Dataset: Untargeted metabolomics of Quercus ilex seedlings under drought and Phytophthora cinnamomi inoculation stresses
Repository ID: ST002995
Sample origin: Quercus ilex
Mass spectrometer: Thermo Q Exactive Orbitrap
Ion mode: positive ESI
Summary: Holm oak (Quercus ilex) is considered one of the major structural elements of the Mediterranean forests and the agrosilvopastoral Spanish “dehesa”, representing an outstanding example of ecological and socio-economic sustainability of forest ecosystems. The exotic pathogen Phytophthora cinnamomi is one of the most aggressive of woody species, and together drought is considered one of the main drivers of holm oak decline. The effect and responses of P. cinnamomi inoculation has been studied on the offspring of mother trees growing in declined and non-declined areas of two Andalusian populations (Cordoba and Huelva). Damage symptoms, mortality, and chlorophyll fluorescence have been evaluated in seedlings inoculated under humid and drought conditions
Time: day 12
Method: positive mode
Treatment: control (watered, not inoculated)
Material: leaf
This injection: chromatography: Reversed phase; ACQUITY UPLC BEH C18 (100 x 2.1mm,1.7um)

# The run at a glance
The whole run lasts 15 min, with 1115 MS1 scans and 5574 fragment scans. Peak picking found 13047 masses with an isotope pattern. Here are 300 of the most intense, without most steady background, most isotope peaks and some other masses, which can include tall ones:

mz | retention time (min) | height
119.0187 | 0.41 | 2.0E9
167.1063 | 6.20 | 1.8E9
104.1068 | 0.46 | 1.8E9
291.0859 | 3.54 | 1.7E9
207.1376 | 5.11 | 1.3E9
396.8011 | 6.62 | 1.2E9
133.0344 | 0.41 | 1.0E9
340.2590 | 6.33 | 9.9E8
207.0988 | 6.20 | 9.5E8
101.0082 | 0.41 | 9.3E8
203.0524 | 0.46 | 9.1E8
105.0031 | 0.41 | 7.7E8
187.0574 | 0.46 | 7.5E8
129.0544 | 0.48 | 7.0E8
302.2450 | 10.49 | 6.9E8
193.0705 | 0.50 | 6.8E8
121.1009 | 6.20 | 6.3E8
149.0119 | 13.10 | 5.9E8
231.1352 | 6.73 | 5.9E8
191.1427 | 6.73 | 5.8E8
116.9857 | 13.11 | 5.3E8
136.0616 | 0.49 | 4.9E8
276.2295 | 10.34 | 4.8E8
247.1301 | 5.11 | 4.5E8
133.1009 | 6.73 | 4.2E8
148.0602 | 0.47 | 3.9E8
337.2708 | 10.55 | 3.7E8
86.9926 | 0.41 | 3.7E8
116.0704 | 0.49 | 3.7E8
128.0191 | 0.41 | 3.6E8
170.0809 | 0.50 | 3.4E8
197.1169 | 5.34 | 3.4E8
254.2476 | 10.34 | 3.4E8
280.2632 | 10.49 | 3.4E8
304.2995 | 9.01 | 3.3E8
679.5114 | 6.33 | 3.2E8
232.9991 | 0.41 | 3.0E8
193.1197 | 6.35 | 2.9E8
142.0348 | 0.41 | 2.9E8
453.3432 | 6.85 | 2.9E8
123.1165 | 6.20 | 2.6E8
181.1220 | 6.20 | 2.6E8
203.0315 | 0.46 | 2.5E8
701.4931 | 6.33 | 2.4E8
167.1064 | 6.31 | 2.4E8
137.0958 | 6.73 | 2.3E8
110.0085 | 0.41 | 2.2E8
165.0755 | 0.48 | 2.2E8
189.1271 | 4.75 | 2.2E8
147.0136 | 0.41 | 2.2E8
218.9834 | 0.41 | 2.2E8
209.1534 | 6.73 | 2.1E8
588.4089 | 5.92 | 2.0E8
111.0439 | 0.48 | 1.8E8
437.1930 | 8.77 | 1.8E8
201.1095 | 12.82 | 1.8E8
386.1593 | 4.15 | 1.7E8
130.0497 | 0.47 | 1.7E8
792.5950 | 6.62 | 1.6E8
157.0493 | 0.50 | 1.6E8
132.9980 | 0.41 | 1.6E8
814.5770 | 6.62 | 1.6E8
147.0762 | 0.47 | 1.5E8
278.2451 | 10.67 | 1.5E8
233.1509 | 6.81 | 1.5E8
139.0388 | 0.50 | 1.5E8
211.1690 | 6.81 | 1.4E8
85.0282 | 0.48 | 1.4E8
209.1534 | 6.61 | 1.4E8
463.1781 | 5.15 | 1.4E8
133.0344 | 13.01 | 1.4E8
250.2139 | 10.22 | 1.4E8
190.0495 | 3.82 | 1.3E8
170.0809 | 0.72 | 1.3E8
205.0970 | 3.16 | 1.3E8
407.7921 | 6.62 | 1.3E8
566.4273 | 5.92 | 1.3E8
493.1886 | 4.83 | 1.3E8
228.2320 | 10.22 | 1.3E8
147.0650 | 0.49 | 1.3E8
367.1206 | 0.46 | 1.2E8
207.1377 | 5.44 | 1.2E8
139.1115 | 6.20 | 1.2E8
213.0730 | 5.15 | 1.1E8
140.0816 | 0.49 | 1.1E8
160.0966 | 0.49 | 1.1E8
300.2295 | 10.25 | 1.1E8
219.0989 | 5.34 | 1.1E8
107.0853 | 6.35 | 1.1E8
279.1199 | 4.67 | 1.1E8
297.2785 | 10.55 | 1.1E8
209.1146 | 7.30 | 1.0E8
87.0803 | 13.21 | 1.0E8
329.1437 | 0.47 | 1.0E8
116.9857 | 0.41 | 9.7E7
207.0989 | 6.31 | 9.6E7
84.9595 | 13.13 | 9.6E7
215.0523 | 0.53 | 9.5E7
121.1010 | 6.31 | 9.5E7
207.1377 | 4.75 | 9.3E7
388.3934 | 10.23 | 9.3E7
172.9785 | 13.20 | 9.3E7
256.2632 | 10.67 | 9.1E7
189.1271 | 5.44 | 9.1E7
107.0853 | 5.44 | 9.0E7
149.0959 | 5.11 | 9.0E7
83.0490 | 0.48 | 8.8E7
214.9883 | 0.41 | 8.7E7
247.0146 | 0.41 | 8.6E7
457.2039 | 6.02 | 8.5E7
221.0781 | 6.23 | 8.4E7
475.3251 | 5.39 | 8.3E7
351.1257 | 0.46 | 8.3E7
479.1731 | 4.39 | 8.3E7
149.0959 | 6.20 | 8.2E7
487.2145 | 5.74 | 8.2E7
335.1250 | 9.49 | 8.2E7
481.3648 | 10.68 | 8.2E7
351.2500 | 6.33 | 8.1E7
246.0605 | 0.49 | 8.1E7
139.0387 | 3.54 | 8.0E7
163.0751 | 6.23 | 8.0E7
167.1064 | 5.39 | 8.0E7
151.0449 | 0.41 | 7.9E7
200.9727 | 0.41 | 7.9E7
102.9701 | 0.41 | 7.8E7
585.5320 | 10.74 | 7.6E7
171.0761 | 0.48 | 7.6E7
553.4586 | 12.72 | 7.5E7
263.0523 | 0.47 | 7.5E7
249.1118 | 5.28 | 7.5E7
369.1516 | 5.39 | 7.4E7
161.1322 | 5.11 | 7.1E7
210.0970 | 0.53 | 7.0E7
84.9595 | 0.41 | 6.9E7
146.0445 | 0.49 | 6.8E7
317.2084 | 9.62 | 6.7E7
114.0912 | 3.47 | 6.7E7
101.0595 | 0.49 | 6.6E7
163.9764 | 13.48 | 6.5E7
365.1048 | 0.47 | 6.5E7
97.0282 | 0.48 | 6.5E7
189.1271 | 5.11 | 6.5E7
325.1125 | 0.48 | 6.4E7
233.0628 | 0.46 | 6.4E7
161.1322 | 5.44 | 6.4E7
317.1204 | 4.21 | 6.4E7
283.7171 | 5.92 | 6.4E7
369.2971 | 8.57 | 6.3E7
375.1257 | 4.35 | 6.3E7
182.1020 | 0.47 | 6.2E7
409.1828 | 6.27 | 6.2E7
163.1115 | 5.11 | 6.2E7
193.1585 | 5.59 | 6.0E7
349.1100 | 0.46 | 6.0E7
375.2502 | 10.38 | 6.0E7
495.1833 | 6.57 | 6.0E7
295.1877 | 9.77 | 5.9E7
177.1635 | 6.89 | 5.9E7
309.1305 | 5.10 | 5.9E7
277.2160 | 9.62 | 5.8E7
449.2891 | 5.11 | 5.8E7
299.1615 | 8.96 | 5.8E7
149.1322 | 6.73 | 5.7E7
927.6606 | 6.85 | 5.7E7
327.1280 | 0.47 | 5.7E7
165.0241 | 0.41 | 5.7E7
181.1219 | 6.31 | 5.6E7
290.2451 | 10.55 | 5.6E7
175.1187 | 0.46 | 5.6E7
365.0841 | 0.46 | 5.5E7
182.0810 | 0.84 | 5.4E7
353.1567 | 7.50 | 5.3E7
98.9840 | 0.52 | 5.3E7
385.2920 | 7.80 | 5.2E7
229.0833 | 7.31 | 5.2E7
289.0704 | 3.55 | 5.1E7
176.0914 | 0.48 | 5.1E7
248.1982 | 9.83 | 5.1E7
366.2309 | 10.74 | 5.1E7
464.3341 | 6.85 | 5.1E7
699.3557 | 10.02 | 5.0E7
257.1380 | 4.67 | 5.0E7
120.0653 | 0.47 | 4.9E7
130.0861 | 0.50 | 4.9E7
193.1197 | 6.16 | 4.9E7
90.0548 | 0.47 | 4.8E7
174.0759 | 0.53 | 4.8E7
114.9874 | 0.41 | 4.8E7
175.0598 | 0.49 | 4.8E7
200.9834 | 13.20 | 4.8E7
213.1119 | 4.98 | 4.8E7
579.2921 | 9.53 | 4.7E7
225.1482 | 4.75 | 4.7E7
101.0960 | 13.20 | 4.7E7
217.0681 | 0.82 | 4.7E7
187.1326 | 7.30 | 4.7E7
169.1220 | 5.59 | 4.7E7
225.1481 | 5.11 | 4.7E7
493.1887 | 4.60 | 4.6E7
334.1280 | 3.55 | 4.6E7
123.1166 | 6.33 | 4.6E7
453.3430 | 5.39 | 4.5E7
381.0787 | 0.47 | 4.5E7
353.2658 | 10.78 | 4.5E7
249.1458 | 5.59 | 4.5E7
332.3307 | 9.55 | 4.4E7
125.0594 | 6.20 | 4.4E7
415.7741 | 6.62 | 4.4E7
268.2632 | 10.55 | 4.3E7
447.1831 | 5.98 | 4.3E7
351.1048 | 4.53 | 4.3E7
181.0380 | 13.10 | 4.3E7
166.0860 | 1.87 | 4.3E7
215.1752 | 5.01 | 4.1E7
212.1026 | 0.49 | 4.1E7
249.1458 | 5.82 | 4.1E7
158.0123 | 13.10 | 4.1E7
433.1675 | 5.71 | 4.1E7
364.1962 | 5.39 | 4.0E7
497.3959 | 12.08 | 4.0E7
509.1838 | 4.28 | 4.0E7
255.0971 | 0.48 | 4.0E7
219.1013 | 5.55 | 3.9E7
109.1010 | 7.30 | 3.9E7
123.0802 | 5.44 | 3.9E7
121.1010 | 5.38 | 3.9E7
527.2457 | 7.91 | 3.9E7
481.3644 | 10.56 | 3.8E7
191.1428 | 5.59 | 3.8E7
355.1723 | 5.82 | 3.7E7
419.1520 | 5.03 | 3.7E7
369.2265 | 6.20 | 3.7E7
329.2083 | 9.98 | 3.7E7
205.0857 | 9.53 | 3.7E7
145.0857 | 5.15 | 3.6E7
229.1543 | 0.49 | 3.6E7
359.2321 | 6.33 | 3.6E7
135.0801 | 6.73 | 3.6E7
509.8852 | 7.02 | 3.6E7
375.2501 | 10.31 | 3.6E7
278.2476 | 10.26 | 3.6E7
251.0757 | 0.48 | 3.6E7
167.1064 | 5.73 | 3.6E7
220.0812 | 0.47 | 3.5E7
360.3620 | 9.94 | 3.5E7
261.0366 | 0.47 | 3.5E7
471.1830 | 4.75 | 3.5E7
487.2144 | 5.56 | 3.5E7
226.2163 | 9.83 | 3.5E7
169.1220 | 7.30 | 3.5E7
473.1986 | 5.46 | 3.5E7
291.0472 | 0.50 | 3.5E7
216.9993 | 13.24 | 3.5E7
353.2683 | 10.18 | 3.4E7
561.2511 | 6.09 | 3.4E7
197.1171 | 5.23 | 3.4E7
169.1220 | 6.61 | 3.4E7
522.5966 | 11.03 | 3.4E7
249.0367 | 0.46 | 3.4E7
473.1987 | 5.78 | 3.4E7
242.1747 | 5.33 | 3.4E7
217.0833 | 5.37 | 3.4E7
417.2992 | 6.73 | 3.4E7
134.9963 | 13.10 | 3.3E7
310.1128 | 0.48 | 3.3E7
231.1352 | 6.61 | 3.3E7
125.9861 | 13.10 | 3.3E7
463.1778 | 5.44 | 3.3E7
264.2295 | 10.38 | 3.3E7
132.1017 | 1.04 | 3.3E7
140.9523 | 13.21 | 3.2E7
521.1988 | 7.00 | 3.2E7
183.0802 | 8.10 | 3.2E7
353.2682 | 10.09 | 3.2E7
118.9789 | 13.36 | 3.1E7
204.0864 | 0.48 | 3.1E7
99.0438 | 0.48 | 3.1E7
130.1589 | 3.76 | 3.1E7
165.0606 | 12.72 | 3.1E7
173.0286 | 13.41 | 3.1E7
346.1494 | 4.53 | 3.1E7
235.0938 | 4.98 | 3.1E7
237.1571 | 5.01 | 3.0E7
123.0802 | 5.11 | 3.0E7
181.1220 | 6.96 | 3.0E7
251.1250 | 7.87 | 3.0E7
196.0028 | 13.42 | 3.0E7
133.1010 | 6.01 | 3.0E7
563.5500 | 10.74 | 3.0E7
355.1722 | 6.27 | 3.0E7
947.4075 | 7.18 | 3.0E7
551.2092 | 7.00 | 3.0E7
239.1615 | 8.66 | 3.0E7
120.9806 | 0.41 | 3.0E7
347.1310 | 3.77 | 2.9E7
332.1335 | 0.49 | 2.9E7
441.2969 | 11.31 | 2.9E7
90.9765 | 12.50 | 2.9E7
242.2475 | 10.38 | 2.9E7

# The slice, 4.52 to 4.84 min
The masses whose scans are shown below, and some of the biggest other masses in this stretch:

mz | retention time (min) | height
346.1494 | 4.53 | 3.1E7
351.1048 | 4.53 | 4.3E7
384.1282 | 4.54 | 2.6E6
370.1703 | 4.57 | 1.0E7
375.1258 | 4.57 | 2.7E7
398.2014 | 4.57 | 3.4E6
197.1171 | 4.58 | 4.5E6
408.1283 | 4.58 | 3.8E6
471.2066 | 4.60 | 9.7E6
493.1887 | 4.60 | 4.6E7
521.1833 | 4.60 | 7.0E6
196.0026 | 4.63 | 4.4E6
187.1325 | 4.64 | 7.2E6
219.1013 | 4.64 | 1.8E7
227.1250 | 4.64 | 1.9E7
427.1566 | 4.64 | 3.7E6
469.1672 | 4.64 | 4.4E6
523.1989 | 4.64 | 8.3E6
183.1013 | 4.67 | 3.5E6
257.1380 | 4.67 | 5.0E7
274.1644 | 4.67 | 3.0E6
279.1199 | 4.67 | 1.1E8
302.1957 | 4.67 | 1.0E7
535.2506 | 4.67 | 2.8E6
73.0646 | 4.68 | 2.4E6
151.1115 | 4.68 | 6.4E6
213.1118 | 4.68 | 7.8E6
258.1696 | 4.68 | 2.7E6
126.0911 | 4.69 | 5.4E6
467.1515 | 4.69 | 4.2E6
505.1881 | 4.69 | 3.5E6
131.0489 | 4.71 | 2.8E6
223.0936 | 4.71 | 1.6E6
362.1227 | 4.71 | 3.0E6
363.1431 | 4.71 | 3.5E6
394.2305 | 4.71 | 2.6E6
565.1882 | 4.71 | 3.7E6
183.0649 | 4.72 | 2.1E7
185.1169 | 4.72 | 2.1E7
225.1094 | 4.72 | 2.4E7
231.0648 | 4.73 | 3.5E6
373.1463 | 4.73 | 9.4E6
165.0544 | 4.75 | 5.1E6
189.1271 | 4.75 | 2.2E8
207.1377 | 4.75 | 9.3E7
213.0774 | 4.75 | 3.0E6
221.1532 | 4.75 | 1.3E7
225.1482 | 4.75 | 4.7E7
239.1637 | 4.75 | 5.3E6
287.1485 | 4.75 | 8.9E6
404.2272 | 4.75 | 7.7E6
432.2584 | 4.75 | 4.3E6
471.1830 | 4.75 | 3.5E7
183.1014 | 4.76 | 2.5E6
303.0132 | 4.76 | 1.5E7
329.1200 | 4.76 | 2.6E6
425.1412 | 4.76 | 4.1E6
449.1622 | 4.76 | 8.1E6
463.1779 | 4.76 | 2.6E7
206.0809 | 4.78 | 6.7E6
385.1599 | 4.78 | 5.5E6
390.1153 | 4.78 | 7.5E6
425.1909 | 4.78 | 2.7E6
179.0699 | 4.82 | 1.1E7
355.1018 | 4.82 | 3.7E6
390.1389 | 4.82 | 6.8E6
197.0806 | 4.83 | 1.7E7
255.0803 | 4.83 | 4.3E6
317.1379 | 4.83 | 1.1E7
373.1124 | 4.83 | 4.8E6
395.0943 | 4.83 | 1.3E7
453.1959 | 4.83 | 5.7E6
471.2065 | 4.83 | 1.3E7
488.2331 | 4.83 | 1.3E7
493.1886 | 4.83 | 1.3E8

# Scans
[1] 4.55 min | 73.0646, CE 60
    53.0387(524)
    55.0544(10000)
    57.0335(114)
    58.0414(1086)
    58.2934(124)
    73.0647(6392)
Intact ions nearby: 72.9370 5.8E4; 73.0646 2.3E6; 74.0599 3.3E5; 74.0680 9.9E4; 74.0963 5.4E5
Losses from the precursor: H2O to 55.0544. C4H9O+; most likely C4H8O as [M+H]+. No structure assigned. Estimated probability 0.95. Likely class: Organooxygen compounds.
Possible structures for C4H8O [M+H]+ (probability):
  0.30 Butanone, CCC(C)=O
  0.11 2-methylpropanal, CC(C)C=O
  0.59 something else

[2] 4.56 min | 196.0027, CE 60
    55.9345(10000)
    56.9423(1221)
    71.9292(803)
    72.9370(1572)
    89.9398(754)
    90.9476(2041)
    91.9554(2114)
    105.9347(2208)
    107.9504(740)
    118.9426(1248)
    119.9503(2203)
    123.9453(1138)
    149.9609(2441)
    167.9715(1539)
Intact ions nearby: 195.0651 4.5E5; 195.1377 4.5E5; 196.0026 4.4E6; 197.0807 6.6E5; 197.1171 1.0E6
Reads as inorganic or metal-containing ion. Estimated probability 0.80.

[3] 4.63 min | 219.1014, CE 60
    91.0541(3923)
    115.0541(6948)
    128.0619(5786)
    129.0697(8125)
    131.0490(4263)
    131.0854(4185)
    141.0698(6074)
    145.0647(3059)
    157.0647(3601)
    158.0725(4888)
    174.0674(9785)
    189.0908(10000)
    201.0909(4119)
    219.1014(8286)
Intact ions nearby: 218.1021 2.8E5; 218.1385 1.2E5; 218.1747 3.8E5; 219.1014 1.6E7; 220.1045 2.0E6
Fragment formulas: 189.0908 C12H13O2+, 141.0698 C11H9+, 131.0854 C10H11+, 131.0490 C9H7O+, 129.0697 C10H9+, 115.0541 C9H7+. Ion formula C13H15O3+; adduct and structure open. Estimated probability 1.00.

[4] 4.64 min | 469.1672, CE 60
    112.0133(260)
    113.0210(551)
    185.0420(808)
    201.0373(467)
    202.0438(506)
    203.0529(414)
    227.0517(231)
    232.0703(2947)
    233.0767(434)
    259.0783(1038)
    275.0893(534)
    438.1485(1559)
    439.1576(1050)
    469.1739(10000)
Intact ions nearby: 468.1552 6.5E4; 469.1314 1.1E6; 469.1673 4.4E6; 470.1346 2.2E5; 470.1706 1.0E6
Losses from the precursor: CH2O to 439.1576. Formula: undetermined. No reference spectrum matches.

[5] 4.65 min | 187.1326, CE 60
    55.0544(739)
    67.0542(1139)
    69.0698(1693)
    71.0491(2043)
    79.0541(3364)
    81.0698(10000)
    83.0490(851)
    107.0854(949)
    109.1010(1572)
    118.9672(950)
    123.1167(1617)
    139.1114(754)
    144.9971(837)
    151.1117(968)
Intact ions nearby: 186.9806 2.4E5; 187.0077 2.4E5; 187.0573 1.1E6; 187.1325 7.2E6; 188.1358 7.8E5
Assigned product ions: 81.0698 C6H9+, 79.0541 C6H7+, 71.0491 C4H7O+. Ion formula C10H19O3+; adduct and structure open. Estimated probability 1.00.

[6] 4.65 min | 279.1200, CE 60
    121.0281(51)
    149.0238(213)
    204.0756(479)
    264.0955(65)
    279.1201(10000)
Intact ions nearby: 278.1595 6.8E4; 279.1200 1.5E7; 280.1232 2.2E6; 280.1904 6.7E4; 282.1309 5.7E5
C13H20NaO5+; most likely C13H20O5 as [M+Na]+. No structure assigned. This ion alone may not settle the call. Estimated probability 0.93.

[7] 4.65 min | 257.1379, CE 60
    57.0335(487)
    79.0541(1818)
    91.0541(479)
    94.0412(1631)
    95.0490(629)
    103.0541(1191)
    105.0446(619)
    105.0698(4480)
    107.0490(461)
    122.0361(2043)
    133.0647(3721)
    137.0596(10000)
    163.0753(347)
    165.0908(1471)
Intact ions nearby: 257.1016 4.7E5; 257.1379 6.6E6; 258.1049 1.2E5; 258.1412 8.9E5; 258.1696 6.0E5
Appears at about the same time as scan 6, and together they fit one molecule, C13H20O5, as [M+Na]+ there and [M+H]+ here. That would make the ion C13H21O5+.
Possible structures for C13H20O5 [M+H]+ (probability):
  0.50 2-[4-(3-Hydroxypropyl)-2-methoxyphenoxy]-1,3-propanediol, COc1cc(CCCO)ccc1OC(CO)CO
  0.50 something else

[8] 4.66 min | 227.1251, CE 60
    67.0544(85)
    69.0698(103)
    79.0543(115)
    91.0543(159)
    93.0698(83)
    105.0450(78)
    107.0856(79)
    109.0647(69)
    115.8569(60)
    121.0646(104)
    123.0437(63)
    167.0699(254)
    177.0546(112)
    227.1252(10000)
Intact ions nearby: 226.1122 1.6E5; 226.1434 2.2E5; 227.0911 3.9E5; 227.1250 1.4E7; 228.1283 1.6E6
Ion formula C10H20NaO4+; adduct and structure open. This ion alone may not settle the call. Estimated probability 0.90.

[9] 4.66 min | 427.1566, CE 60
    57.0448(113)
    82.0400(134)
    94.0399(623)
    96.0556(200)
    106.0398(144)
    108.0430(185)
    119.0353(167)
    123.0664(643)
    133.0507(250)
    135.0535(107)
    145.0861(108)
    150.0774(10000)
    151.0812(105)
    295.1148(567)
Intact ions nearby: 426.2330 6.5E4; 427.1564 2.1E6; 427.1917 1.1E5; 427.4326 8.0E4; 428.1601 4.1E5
Peaks explained: 150.0774 C6H8N5+, 123.0664 C5H7N4+. C16H23N6O8+; most likely C16H22N6O8 as [M+H]+. No structure assigned. Estimated probability 0.82.
Possible structures for C16H22N6O8 [M+H]+ (probability):
  0.51 CC(O)C(NC(=O)N(C)c1ncnc2c1ncn2C1OC(CO)C(O)C1O)C(=O)O
  0.49 something else

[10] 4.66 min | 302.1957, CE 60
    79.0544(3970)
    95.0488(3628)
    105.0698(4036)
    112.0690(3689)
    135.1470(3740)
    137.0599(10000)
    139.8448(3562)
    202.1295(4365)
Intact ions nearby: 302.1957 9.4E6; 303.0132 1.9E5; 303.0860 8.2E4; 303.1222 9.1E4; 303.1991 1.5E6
Assigned ions: 137.0599 C8H9O2+, 105.0698 C8H9+, 95.0488 C6H7O+, 79.0544 C6H7+. Tentative composition C15H28NO5+. Estimated probability 0.71.

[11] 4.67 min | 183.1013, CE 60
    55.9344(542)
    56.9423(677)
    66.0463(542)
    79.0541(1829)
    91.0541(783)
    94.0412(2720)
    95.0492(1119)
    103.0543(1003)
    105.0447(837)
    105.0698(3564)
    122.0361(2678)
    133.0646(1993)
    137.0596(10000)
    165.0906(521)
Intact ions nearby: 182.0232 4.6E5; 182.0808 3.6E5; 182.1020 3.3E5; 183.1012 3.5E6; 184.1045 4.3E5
Losses from the precursor: C2H6O to 137.0596. Peaks explained: 137.0596 C8H9O2+, 133.0646 C9H9O+, 105.0698 C8H9+, 103.0543 C8H7+, 95.0492 C6H7O+, 79.0541 C6H7+. [M+H]+ of C10H14O3; best candidate, uncertain: Dihydroconiferyl alcohol, COc1cc(CCCO)ccc1O. Estimated probability 0.64. Likely class: Phenols.
Possible structures for C10H14O3 [M+H]+ (probability):
  0.64 Dihydroconiferyl alcohol, COc1cc(CCCO)ccc1O
  0.06 5-(3-Hydroxypropyl)-2-methoxyphenol, COc1ccc(CCCO)cc1O
  0.30 something else

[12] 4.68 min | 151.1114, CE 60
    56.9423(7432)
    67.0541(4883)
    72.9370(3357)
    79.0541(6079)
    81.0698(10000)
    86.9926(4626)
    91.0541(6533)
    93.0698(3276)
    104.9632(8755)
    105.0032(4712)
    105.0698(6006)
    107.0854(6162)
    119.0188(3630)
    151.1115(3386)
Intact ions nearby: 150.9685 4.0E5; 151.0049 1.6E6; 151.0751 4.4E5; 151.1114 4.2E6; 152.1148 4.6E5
Fragment formulas: 107.0854 C8H11+, 91.0541 C7H7+, 81.0698 C6H9+. Ion formula C10H15O+; adduct and structure open. Estimated probability 0.99.

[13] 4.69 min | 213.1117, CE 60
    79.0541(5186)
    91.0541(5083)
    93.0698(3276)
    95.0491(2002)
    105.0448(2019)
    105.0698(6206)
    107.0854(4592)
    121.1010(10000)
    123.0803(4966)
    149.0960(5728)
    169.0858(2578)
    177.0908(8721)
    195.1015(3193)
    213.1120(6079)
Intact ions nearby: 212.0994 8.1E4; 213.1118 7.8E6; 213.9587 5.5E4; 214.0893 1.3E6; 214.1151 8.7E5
Fragment formulas: 177.0908 C11H13O2+, 121.1010 C9H13+, 105.0698 C8H9+. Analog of 12-hydroxyjasmonic acid (O=C(O)CC1CCC(=O)C1CC=CCCO); mass difference -14.0157, -CH2. (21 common, 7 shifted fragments) Ion C11H17O4+, neutral C11H16O4. The link is tentative.

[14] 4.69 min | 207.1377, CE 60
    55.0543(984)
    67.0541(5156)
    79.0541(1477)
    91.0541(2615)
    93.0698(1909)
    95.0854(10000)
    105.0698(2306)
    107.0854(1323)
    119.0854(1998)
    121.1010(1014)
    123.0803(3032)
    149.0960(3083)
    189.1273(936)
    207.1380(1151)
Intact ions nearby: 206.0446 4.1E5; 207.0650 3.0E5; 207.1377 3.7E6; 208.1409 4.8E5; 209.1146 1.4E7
Fragment formulas: 95.0854 C7H11+, 67.0541 C5H7+. Ion formula C13H19O2+; adduct and structure open. Estimated probability 1.00.
Possible structures for C13H18O2 [M+H]+ (probability):
  0.08 4-Oxo-b-ionone, CC(=O)C=CC1=C(C)C(=O)CCC1(C)C
  0.05 3,5,5-trimethyl-4-[(E)-3-oxobut-1-enyl]cyclohex-2-en-1-one, CC(=O)C=CC1C(C)=CC(=O)CC1(C)C
  0.87 something else

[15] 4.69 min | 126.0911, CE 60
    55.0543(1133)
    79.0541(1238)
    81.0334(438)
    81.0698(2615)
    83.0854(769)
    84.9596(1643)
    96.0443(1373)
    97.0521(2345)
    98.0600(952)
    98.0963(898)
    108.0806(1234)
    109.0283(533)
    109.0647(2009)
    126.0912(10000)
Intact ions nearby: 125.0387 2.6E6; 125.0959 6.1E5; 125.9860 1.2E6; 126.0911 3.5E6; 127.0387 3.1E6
Assigned ions: 109.0647 C7H9O+, 108.0806 C7H10N+, 96.0443 C5H6NO+, 81.0698 C6H9+, 79.0541 C6H7+, 55.0543 C4H7+. Ion formula C7H12NO+; adduct and structure open. Estimated probability 0.99.

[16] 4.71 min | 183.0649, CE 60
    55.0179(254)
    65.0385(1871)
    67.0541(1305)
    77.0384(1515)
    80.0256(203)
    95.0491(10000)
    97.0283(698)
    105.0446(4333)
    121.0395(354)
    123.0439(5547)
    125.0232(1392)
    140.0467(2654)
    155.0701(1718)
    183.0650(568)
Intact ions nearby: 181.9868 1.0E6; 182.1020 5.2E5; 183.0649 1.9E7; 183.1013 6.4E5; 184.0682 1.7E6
Peaks explained: 155.0701 C8H11O3+, 125.0232 C6H5O3+, 123.0439 C7H7O2+, 95.0491 C6H7O+, 77.0384 C6H5+, 65.0385 C5H5+. [M+H]+ of Syringaldehyde (C9H10O4); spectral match. COc1cc(C=O)cc(OC)c1O

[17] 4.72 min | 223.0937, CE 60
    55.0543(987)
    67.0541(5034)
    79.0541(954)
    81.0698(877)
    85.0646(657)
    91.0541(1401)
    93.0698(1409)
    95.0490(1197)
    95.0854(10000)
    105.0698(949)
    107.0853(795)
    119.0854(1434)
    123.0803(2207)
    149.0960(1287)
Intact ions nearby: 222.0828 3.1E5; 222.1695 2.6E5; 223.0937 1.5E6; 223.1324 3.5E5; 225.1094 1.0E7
C10H16NaO4+; most likely C10H16O4 as [M+Na]+. No structure assigned. A better scan would help confirm this. Estimated probability 0.77.

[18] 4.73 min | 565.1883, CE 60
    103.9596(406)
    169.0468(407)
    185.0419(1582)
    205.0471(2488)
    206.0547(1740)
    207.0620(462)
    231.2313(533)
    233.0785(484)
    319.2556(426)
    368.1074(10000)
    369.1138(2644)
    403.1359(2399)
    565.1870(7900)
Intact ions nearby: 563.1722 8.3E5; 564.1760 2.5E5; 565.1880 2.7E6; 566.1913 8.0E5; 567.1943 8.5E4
Losses from the precursor: C6H10O5 to 403.1359. Fragments: 403.1359 C19H24NaO8+, 205.0471 C9H10NaO4+. C25H34NaO13+; most likely C25H34O13 as [M+Na]+. No structure assigned. Estimated probability 0.98.
Possible structures for C25H34O13 [M+Na]+ (probability):
  0.13 COc1cc(C(O)C(CO)Oc2c(O)cc(CCCO)cc2OC2OC(CO)C(O)C(O)C2O)ccc1O
  0.87 something else

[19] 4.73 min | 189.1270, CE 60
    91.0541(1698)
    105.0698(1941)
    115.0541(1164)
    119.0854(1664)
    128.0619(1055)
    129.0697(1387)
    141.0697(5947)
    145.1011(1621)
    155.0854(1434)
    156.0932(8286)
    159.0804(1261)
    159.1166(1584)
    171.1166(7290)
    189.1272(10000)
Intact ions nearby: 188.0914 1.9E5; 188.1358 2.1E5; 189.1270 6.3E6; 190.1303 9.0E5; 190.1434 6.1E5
Ion formula C13H17O+; adduct and structure open. Estimated probability 1.00.

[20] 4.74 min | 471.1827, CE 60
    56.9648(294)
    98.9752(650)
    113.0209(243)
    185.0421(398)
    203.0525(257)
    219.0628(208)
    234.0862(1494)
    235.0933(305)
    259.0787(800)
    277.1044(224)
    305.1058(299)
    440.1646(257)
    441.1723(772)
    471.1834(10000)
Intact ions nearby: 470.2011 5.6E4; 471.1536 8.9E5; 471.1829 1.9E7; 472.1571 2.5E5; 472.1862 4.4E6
Assigned ions: 441.1723 C19H30NaO10+, 259.0787 C9H16NaO7+, 185.0421 C6H10NaO5+. C20H32NaO11+; most likely C20H32O11 as [M+Na]+. No structure assigned. Estimated probability 0.96. Likely class: Benzene and substituted derivatives.
Possible structures for C20H32O11 [M+Na]+ (probability):
  0.19 COc1cc(CCCO)cc(OC)c1OC(CO)COC1OC(CO)C(O)C(O)C1O (in silico)
  0.13 COc1cc(OC(CO)COC2OC(CO)C(O)C(O)C2O)c(OC)cc1CCCO
  0.68 something else

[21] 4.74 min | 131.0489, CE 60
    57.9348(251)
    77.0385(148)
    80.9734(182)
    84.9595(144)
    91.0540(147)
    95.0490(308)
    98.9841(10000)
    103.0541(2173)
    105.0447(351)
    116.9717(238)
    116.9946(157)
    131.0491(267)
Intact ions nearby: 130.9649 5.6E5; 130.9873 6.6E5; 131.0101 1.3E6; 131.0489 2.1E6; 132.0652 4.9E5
Tentative composition C9H7O+. May be an in-source fragment. Some main peaks are unassigned, so the spectrum may be mixed. The spectrum may be mixed.

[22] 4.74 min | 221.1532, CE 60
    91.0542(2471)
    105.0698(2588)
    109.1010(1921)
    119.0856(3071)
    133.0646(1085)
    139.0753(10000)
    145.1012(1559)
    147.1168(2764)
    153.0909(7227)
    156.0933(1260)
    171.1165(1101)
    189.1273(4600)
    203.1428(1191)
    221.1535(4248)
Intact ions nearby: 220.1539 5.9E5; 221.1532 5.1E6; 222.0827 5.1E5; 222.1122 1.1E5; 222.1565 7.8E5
Fragments: 189.1273 C13H17O+, 153.0909 C9H13O2+, 139.0753 C8H11O2+. Ion formula C14H21O2+; adduct and structure open. Estimated probability 1.00.

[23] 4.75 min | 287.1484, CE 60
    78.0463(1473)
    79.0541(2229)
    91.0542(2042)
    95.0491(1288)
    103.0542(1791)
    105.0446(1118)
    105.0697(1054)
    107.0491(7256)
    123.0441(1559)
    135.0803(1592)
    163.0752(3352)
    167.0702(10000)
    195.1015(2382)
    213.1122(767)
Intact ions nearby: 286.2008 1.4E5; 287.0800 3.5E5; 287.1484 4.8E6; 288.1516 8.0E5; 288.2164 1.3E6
Assigned product ions: 167.0702 C9H11O3+, 107.0491 C7H7O+. [M+H]+ of C14H22O6; a weak lead is COc1cc(CCCO)cc(OC)c1OC(CO)CO or something close to it. Estimated probability 0.51.
Possible structures for C14H22O6 [M+H]+ (probability):
  0.37 COc1cc(CCCO)cc(OC)c1OC(CO)CO
  0.63 something else

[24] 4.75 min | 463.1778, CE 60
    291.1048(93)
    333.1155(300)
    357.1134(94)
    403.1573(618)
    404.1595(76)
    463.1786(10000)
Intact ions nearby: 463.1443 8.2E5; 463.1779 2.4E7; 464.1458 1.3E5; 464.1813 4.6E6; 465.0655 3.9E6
Assigned product ions: 403.1573 C16H28NaO10+, 333.1155 C12H22NaO9+, 291.1048 C10H20NaO8+. C18H32NaO12+; most likely C18H32O12 as [M+Na]+. No structure assigned. Estimated probability 0.97.

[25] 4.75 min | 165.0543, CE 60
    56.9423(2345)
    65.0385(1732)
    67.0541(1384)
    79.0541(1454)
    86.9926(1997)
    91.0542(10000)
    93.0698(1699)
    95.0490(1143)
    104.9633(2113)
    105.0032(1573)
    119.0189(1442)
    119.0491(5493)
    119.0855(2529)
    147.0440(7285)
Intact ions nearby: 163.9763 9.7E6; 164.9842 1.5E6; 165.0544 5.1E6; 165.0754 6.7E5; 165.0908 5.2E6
Assigned product ions: 147.0440 C9H7O2+, 119.0491 C8H7O+, 93.0698 C7H9+, 91.0542 C7H7+, 79.0541 C6H7+, 65.0385 C5H5+. Ion formula C9H9O3+; adduct and structure open. May be an in-source fragment. Estimated probability 1.00.

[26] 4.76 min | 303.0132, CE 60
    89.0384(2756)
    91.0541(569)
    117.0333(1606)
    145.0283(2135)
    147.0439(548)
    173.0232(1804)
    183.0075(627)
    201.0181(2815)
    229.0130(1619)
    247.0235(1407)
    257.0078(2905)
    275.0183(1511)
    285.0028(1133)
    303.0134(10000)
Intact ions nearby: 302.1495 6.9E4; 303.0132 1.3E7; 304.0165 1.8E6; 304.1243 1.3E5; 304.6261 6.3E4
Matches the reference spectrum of Ellagic acid. Formula C14H6O8, ion [M+H]+, structure O=c1oc2c(O)c(O)cc3c(=O)oc4c(O)c(O)cc1c4c23.

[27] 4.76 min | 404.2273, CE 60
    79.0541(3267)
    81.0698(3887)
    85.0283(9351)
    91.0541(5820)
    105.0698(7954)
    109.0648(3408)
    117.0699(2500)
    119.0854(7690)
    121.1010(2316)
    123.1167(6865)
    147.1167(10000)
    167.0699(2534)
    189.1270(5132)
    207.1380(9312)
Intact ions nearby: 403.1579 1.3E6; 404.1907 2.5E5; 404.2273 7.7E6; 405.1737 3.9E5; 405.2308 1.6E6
Assigned ions: 147.1167 C11H15+, 85.0283 C4H5O2+. C19H34NO8+; most likely C19H30O8 as [M+NH4]+. No structure assigned. Estimated probability 0.98.

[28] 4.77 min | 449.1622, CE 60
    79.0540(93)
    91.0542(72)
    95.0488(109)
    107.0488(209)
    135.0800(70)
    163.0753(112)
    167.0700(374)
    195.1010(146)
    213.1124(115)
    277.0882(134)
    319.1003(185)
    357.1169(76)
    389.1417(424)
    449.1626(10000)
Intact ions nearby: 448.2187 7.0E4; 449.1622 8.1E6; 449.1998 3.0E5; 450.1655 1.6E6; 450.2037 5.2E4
Losses from the precursor: C2H4O2 to 389.1417. Fragments: 389.1417 C15H26NaO10+, 167.0700 C9H11O3+, 107.0488 C7H7O+. C17H30NaO12+; most likely C17H30O12 as [M+Na]+. No structure assigned. Estimated probability 0.83.

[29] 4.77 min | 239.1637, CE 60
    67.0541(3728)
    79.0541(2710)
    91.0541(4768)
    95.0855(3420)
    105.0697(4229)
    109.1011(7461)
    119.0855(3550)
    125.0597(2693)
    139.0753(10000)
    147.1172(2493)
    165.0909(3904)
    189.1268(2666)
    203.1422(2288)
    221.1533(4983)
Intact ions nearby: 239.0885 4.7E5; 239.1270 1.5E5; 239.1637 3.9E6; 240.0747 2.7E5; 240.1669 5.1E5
C14H23O3+; most likely C14H22O3 as [M+H]+. No structure assigned. Estimated probability 0.81.

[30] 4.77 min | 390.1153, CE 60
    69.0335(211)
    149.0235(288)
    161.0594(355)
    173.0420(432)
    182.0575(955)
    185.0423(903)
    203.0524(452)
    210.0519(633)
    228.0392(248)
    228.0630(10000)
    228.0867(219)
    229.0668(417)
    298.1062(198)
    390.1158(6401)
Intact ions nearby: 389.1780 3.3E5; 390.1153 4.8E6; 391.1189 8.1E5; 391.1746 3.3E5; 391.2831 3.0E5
Peaks explained: 228.0630 C11H11NNaO3+, 210.0519 C11H9NNaO2+, 203.0524 C6H12NaO6+, 185.0423 C6H10NaO5+, 182.0575 C10H9NNaO+, 173.0420 C5H10NaO5+. C17H21NNaO8+; most likely C17H21NO8 as [M+Na]+. No structure assigned. Estimated probability 0.98.
Possible structures for C17H21NO8 [M+Na]+ (probability):
  0.17 O=C(O)C(Cc1c[nH]c2ccccc12)OC1OC(CO)C(O)C(O)C1O (in silico)
  0.83 something else

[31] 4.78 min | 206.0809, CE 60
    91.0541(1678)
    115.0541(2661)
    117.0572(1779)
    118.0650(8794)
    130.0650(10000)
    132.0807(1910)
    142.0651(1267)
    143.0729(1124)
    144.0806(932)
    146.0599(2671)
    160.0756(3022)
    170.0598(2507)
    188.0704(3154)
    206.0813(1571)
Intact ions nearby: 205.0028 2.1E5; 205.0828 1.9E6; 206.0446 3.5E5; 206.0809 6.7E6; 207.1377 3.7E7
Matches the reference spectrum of Indolelactic acid. Formula C11H11NO3, ion [M+H]+, structure c1ccc2[nH]cc(CC(O)C(=O)O)c2c1.

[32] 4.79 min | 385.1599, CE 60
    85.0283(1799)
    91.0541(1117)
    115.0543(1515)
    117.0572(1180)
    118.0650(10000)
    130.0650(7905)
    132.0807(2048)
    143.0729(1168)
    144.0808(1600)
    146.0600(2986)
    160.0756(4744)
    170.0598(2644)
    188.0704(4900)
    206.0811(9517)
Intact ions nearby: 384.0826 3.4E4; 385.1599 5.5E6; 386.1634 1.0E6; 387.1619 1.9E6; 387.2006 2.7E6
Comes out with scan 30, and together they fit one molecule, C17H21NO8, as [M+Na]+ there and [M+NH4]+ here. That would make the ion C17H25N2O8+.
Possible structures for C17H21NO8 [M+NH4]+ (probability):
  0.14 O=C(O)C(Cc1c[nH]c2ccccc12)OC1OC(CO)C(O)C(O)C1O (in silico)
  0.03 O=C(OC1OC(CO)C(O)C(O)C1O)C(O)Cc1cc2ccccc2[nH]1
  0.83 something else

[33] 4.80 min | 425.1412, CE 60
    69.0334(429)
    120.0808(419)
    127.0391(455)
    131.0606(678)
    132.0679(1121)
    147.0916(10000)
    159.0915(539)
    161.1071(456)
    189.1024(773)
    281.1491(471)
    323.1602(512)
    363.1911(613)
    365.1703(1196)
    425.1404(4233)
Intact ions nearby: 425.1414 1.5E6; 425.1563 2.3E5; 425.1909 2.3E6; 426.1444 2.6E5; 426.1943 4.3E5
Fragments with one fitting formula: 159.0915 C10H11N2+, 147.0916 C9H11N2+, 131.0606 C8H7N2+. Ranked ion formulas (unconfirmed): C16H21N6O8+, score 0.37. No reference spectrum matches. The spectrum may be mixed.

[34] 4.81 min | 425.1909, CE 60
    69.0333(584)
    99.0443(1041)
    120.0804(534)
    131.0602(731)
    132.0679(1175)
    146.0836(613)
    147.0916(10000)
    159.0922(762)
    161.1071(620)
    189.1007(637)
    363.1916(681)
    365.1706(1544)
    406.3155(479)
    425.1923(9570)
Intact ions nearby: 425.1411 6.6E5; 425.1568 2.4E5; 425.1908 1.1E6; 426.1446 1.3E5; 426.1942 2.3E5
Peaks explained: 365.1706 C18H25N2O6+, 363.1916 C19H27N2O5+, 159.0922 C10H11N2+, 147.0916 C9H11N2+, 131.0602 C8H7N2+, 99.0443 C5H7O2+. C20H29N2O8+; most likely C20H28N2O8 as [M+H]+. No structure assigned. Estimated probability 0.94. Likely class: Benzimidazoles.

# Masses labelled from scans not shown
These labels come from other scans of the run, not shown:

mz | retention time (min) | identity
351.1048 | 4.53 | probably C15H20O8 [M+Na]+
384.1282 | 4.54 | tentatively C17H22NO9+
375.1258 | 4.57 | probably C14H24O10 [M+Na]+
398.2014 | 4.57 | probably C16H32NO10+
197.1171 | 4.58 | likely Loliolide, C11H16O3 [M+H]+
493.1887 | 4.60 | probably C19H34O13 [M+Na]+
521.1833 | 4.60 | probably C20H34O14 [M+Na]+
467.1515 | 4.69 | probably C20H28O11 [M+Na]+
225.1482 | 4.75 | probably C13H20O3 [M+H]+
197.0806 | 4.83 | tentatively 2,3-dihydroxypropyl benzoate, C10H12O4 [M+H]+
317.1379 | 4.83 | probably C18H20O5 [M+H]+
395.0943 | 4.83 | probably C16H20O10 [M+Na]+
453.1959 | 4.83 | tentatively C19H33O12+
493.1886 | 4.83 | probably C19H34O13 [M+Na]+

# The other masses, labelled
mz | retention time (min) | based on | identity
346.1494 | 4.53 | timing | probably [M+NH4]+ of the molecule that gives 351.1048 (C15H20O8)
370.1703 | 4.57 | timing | probably [M+NH4]+ of the molecule that gives 375.1258 (C14H24O10)
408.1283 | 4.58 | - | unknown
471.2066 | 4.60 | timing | probably [M+H]+ of the molecule that gives 493.1887 (C19H34O13)
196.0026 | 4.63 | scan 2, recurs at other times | probably an inorganic or metal-containing ion (perhaps background, or a peak's tail)
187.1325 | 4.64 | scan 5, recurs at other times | C10H19O3+ (perhaps background, or a peak's tail)
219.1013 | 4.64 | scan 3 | C13H15O3+
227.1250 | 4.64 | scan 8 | probably C10H20NaO4+
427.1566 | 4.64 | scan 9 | probably C16H22N6O8 [M+H]+
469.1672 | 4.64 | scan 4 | unknown
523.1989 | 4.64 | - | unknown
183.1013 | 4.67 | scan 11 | tentatively Dihydroconiferyl alcohol, C10H14O3 [M+H]+
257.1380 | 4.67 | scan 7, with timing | probably [M+H]+ of the molecule that gives 279.1199 (C13H20O5)
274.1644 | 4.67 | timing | probably [M+NH4]+ of the molecule that gives 279.1199 (C13H20O5)
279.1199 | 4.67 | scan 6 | probably C13H20O5 [M+Na]+
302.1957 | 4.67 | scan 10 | tentatively C15H28NO5+
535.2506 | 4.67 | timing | probably [2M+Na]+ of the molecule that gives 279.1199 (C13H20O5)
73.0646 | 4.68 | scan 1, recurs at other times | probably C4H8O [M+H]+ (perhaps background, or a peak's tail)
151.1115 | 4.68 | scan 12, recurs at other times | C10H15O+ (perhaps background, or a peak's tail)
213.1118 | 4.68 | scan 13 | C11H17O4+
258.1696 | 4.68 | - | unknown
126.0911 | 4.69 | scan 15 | C7H12NO+
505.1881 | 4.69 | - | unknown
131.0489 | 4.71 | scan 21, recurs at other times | tentatively C9H7O+ (the spectrum may be mixed) (perhaps background, or a peak's tail)
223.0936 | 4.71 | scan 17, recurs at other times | probably C10H16O4 [M+Na]+ (perhaps background, or a peak's tail)
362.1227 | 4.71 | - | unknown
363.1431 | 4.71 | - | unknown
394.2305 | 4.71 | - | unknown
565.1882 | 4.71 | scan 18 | probably C25H34O13 [M+Na]+
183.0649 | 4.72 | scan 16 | putatively Syringaldehyde, C9H10O4 [M+H]+
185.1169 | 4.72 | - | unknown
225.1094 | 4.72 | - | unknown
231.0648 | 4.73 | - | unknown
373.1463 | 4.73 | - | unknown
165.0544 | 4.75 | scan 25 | C9H9O3+
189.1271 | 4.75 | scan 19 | C13H17O+
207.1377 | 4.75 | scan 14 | C13H19O2+
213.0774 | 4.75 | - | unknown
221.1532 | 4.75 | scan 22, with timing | probably [M+H-H2O]+ of the molecule that gives 239.1637 (C14H22O3)
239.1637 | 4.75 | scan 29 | probably C14H22O3 [M+H]+
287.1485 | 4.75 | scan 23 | tentatively COc1cc(CCCO)cc(OC)c1OC(CO)CO or an isomer, C14H22O6 [M+H]+
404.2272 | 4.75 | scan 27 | probably C19H30O8 [M+NH4]+
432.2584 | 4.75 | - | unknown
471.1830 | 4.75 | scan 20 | probably C20H32O11 [M+Na]+
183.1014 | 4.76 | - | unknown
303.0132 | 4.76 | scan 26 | putatively Ellagic acid, C14H6O8 [M+H]+
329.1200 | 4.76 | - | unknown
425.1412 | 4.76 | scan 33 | unknown
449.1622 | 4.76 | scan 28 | probably C17H30O12 [M+Na]+
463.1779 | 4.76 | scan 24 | probably C18H32O12 [M+Na]+
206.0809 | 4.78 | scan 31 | putatively Indolelactic acid, C11H11NO3 [M+H]+
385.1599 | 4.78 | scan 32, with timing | probably [M+NH4]+ of the molecule that gives 390.1153 (C17H21NO8)
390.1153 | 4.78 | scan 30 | probably C17H21NO8 [M+Na]+
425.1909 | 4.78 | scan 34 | probably C20H28N2O8 [M+H]+
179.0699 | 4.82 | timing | probably [M+H-H2O]+ of the molecule that gives 197.0806 (tentatively 2,3-dihydroxypropyl benzoate)
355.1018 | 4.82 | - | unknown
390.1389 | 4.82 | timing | probably [M+NH4]+ of the molecule that gives 395.0943 (C16H20O10)
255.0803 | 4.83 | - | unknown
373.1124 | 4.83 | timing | probably [M+H]+ of the molecule that gives 395.0943 (C16H20O10)
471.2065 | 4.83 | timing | probably [M+H]+ of the molecule that gives 493.1886 (C19H34O13)
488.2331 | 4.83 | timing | probably [M+NH4]+ of the molecule that gives 493.1886 (C19H34O13)

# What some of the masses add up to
- At 4.53 min, 2 masses probably come from one molecule, C15H20O8: 351.1048 [M+Na]+ and 346.1494 [M+NH4]+.
- At 4.57 min, 2 masses probably come from one molecule, C14H24O10: 375.1258 [M+Na]+ and 370.1703 [M+NH4]+.
- At 4.60 min, 2 masses probably come from one molecule, C19H34O13: 493.1887 [M+Na]+ and 471.2066 [M+H]+.
- At 4.67 min, 4 masses probably come from one molecule, C13H20O5: 279.1199 [M+Na]+, 257.1380 [M+H]+, 274.1644 [M+NH4]+ and 535.2506 [2M+Na]+.
- At 4.75 min, 2 masses probably come from one molecule, C14H22O3: 239.1637 [M+H]+ and 221.1532 [M+H-H2O]+.
- At 4.78 min, 2 masses probably come from one molecule, C17H21NO8: 390.1153 [M+Na]+ and 385.1599 [M+NH4]+.
- At 4.83 min, 2 masses probably come from one molecule, tentatively 2,3-dihydroxypropyl benzoate (C10H12O4): 197.0806 [M+H]+ and 179.0699 [M+H-H2O]+.
- At 4.83 min, 3 masses probably come from one molecule, C19H34O13: 493.1886 [M+Na]+, 471.2065 [M+H]+ and 488.2331 [M+NH4]+.
- At 4.83 min, 3 masses probably come from one molecule, C16H20O10: 395.0943 [M+Na]+, 373.1124 [M+H]+ and 390.1389 [M+NH4]+.